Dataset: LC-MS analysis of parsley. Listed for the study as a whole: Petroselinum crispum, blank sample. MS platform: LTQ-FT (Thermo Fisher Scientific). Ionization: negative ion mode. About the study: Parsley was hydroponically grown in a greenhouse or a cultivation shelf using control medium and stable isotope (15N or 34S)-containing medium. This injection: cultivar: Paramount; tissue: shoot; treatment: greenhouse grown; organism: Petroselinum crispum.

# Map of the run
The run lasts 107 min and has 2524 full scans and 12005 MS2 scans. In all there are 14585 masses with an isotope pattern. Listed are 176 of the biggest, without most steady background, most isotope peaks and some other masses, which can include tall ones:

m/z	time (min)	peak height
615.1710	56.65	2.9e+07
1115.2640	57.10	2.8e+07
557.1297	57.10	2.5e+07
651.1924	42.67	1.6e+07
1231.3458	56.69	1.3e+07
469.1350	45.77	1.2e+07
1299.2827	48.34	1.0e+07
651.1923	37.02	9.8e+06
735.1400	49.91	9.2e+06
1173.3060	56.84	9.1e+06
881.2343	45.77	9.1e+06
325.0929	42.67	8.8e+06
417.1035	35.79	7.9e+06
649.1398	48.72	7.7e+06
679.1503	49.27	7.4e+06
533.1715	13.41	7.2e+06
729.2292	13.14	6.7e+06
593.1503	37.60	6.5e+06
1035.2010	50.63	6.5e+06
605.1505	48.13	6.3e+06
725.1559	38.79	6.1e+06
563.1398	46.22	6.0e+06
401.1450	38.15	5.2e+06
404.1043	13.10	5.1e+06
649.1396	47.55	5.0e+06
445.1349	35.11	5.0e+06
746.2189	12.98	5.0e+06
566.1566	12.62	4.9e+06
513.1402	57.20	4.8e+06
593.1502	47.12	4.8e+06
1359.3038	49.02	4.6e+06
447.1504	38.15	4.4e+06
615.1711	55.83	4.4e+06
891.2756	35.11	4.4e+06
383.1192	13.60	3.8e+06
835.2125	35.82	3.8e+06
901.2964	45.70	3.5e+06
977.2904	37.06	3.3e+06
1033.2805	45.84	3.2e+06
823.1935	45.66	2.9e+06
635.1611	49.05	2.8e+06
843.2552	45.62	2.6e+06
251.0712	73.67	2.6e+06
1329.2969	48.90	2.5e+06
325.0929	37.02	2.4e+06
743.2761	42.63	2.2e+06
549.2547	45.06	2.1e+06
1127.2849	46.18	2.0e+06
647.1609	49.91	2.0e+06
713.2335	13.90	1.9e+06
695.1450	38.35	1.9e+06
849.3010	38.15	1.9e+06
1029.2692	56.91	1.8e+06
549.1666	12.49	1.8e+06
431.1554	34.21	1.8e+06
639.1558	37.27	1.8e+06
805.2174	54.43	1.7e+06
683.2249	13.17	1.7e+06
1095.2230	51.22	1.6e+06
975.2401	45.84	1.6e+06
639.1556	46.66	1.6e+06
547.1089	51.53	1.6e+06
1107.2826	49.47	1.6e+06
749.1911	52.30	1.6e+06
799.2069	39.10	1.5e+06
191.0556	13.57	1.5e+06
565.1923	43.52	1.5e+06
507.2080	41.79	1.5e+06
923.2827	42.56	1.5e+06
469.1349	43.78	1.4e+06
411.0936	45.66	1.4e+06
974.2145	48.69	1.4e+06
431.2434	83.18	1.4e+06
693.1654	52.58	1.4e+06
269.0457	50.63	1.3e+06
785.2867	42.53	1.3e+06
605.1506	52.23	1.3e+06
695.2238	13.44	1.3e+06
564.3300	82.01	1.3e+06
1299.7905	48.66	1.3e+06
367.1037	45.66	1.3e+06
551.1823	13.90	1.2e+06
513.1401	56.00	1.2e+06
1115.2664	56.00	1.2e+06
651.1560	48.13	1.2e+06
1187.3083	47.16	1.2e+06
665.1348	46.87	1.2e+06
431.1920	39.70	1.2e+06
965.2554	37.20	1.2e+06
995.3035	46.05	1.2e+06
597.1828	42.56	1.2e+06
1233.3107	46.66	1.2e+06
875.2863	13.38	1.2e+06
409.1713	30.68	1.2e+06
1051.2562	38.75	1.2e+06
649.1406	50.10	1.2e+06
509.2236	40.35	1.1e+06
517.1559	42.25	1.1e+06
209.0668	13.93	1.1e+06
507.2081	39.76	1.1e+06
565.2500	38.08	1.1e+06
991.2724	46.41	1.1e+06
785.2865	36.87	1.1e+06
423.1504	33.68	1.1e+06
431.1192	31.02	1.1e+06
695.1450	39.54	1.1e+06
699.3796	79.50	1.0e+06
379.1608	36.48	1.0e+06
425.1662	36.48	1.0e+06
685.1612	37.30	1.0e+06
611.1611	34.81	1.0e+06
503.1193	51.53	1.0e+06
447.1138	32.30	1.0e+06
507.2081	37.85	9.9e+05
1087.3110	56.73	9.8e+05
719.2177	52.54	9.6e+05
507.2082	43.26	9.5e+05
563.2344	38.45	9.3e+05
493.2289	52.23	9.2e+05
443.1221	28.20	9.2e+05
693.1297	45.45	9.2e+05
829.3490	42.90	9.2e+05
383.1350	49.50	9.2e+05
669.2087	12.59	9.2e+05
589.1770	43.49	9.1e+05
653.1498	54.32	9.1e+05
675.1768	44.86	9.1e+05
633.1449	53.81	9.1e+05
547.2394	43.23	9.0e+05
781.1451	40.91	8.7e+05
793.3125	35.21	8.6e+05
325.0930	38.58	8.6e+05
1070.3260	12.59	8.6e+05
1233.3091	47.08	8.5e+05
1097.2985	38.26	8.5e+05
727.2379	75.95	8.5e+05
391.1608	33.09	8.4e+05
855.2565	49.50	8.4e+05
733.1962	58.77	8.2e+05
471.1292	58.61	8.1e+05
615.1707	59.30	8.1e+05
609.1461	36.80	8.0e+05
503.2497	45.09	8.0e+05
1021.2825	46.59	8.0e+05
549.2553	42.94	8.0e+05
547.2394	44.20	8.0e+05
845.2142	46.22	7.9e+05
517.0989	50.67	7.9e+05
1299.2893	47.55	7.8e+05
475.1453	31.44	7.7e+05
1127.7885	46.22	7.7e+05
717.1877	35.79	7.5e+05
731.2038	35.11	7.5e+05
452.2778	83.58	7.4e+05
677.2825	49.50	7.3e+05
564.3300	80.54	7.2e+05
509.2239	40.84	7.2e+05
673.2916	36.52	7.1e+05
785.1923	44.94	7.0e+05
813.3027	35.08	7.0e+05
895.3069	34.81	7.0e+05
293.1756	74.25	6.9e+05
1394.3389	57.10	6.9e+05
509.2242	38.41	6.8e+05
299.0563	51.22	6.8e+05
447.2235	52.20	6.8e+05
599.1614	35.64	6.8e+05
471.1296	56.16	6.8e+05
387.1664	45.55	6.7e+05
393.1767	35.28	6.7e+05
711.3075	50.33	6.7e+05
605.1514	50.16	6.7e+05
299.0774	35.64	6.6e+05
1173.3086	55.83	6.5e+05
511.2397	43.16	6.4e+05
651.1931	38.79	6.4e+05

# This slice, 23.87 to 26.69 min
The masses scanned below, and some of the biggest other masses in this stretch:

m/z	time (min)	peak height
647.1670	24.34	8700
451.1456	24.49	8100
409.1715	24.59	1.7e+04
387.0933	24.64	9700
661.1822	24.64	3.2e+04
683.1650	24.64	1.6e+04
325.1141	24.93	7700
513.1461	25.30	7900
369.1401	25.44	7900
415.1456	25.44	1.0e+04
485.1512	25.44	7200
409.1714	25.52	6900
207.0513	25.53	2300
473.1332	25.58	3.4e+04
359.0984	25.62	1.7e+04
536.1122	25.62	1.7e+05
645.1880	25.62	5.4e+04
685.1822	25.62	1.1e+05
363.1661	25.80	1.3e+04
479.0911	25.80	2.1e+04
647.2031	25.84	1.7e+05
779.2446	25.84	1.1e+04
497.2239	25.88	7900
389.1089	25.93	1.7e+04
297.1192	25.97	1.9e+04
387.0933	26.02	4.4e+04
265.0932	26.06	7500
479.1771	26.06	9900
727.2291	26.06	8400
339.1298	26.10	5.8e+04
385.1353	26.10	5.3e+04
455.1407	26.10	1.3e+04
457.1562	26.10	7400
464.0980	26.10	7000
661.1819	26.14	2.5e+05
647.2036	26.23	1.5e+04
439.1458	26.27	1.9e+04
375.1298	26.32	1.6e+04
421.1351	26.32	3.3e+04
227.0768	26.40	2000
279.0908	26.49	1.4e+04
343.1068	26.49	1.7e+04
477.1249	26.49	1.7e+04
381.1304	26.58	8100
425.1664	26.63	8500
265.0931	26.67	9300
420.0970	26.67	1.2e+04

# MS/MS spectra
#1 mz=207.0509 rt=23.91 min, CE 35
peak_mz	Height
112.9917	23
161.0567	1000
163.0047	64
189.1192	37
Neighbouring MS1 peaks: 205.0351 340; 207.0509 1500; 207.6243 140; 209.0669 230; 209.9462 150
Tentative composition C7H11O7-. Much of the strong signal is not assigned to this ion.

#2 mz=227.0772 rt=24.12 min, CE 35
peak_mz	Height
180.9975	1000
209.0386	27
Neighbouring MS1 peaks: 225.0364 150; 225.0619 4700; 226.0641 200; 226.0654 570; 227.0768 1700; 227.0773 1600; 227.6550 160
Tentative composition C7H15O8-. Another ion of the same compound would help confirm this. Much of the strong signal is not assigned to this ion. The spectrum may be mixed.

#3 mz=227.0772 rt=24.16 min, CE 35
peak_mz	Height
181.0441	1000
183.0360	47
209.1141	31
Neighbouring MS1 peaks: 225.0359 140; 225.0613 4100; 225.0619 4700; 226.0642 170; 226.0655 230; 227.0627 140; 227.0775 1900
Tentative composition C7H15O8-. Another ion of the same compound would help confirm this. Much of the strong signal is not assigned to this ion.

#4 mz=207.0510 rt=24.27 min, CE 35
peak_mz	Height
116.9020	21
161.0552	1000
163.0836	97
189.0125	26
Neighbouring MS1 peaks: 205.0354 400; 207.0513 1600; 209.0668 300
Composition C7H11O7-; not identified further. This scan alone may not settle the call. Much of the strong signal is not assigned to this ion.

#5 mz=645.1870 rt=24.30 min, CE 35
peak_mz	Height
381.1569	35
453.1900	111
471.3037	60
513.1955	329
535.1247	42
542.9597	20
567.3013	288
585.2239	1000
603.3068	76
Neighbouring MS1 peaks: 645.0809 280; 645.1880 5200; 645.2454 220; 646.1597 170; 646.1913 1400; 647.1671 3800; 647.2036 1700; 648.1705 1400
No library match. Tentative formulas, best first: C32H32F3N2O7S-, score 0.99. If right, neutral C32H33F3N2O7S, [M-H]-.

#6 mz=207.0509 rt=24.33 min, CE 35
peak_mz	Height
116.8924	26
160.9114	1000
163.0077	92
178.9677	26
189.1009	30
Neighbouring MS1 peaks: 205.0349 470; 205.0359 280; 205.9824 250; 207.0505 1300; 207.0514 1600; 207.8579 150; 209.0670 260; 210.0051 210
Composition C7H11O7-; not identified further. This scan alone may not settle the call. Much of the strong signal is not assigned to this ion.

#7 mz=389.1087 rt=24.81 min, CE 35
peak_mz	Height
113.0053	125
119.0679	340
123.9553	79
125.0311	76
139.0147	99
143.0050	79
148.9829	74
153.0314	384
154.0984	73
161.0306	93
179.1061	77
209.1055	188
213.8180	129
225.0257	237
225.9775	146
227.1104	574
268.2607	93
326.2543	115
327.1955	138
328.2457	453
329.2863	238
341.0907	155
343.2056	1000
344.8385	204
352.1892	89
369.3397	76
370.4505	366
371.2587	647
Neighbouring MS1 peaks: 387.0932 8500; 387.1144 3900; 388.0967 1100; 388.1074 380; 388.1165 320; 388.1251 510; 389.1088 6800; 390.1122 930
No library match. Formula: undetermined.

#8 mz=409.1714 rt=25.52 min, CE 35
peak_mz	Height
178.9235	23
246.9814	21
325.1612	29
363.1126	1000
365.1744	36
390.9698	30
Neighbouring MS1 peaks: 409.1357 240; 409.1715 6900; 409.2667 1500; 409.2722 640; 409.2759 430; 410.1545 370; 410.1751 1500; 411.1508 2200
Composition C17H29O11-; not identified further. This scan alone may not settle the call. Much of the strong signal is not assigned to this ion.

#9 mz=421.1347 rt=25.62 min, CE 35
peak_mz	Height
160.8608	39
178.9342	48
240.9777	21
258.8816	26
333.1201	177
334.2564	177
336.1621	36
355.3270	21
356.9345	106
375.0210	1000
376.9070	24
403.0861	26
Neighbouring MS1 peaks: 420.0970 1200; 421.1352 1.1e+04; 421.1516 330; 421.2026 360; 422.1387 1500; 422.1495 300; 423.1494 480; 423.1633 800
Tentative composition C17H25O12-. This scan alone may not settle the call. Much of the strong signal is not assigned to this ion.

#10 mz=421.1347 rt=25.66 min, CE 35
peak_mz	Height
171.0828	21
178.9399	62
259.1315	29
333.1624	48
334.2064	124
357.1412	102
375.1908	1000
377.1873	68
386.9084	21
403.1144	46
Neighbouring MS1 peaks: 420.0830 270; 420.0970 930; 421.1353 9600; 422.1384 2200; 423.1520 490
Tentative composition C17H25O12-. This scan alone may not settle the call. Much of the strong signal is not assigned to this ion.

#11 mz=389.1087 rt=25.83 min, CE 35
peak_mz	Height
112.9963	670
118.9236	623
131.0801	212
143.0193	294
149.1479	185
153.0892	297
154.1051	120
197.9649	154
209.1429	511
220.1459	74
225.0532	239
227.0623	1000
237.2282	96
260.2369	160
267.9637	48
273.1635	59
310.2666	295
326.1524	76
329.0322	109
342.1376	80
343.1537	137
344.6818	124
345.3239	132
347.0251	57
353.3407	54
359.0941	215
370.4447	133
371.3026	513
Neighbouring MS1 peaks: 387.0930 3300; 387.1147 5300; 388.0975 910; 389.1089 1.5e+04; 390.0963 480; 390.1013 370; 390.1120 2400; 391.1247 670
Tentative composition C16H21O11-. Much of the strong signal is not assigned to this ion.

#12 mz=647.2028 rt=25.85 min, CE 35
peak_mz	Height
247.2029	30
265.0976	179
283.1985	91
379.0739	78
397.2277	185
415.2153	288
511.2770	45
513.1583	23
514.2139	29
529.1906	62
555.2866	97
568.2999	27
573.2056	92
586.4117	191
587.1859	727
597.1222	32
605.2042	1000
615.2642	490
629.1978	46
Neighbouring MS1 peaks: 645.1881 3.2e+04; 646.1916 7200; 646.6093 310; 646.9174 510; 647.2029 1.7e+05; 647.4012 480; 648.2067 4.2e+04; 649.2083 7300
Tentative composition C24H39O20-. This scan alone may not settle the call. Much of the strong signal is not assigned to this ion.

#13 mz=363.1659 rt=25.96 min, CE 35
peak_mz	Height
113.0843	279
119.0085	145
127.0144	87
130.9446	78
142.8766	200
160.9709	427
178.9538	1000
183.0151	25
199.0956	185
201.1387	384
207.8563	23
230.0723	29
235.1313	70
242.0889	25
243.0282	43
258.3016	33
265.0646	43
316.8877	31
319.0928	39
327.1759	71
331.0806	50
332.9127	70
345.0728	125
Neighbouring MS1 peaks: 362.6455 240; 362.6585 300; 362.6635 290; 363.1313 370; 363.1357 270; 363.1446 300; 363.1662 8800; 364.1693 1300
Tentative composition C16H27O9-. Another ion of the same compound would help confirm this. Much of the strong signal is not assigned to this ion.

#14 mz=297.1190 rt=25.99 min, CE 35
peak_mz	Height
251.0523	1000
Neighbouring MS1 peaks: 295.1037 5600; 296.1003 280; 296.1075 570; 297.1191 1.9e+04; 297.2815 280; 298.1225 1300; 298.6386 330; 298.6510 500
Tentative composition C11H21O9-. This scan alone may not settle the call. Much of the strong signal is not assigned to this ion.

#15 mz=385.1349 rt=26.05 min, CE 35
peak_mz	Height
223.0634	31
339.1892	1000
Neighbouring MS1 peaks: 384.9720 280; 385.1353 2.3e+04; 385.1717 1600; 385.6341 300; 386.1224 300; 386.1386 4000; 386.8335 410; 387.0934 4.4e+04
Tentative composition C14H25O12-. This scan alone may not settle the call. Much of the strong signal is not assigned to this ion.

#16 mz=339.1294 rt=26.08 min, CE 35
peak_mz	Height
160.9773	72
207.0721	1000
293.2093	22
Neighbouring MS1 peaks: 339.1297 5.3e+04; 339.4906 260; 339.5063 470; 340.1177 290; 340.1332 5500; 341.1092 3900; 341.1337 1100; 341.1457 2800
Tentative composition C13H23O10-. Another ion of the same compound would help confirm this.

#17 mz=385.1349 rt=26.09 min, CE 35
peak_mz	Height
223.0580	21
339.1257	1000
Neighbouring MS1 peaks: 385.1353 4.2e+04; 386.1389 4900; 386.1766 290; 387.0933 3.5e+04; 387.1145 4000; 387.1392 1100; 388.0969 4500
Tentative composition C14H25O12-. This scan alone may not settle the call.

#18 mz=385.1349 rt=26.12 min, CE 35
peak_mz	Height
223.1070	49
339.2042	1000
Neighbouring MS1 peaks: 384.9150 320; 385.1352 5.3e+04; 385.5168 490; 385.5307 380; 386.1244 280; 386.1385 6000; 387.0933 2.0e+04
Tentative composition C14H25O12-. This scan alone may not settle the call. Much of the strong signal is not assigned to this ion.

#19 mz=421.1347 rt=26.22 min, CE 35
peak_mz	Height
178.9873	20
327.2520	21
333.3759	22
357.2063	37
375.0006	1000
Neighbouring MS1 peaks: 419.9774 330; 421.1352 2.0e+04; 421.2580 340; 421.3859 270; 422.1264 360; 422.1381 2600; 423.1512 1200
Composition C17H25O12-; not identified further. This scan alone may not settle the call. Much of the strong signal is not assigned to this ion.

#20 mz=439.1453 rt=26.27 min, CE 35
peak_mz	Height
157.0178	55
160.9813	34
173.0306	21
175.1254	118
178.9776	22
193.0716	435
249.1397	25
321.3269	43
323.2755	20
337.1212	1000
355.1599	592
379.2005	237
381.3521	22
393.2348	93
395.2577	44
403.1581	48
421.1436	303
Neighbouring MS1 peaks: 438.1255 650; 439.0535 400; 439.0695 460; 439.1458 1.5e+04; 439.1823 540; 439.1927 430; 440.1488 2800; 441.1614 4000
Tentative composition C17H27O13-. This scan alone may not settle the call. Much of the strong signal is not assigned to this ion.

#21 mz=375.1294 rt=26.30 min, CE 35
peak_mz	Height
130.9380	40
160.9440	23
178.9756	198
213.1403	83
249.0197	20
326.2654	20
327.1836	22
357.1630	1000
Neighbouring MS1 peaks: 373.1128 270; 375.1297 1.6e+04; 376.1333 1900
Composition C16H23O10-; not identified further. Another ion of the same compound would help confirm this. Much of the strong signal is not assigned to this ion.

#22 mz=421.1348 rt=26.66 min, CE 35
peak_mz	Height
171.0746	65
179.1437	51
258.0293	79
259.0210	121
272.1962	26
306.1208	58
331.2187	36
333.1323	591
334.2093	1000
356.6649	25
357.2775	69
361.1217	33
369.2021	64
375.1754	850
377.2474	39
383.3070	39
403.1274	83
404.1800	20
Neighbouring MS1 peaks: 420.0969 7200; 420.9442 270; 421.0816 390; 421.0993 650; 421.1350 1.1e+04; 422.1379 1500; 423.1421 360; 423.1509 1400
Tentative composition C17H25O12-. Another ion of the same compound would help confirm this. Much of the strong signal is not assigned to this ion.

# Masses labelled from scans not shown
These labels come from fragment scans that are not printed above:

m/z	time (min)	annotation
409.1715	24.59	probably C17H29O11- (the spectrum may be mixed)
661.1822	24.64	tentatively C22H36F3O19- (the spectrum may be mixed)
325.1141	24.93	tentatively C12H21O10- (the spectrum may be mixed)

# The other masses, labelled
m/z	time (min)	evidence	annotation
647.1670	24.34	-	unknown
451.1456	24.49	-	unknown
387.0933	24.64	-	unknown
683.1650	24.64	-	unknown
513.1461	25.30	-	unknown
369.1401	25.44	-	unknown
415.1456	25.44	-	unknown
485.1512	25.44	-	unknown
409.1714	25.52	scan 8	probably C17H29O11- (the spectrum may be mixed)
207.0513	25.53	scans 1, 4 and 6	tentatively C7H11O7- (the spectrum may be mixed)
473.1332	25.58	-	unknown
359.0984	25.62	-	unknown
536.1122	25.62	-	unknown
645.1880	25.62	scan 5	unknown
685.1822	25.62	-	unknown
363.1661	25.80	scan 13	tentatively C16H27O9- (the spectrum may be mixed)
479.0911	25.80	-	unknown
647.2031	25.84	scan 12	tentatively C24H39O20- (the spectrum may be mixed)
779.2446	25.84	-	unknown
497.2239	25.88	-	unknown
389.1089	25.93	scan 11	tentatively C16H21O11- (the spectrum may be mixed)
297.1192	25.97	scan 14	tentatively C11H21O9- (the spectrum may be mixed)
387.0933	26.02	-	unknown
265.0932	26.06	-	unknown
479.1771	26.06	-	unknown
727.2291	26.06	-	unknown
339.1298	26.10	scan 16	tentatively C13H23O10-
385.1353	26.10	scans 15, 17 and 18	tentatively C14H25O12- (the spectrum may be mixed)
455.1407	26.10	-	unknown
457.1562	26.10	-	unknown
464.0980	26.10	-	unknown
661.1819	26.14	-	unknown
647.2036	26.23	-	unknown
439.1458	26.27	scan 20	tentatively C17H27O13- (the spectrum may be mixed)
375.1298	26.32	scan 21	probably C16H23O10- (the spectrum may be mixed)
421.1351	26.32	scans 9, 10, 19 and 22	tentatively C17H25O12- (the spectrum may be mixed)
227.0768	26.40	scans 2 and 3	tentatively C7H15O8- (the spectrum may be mixed)
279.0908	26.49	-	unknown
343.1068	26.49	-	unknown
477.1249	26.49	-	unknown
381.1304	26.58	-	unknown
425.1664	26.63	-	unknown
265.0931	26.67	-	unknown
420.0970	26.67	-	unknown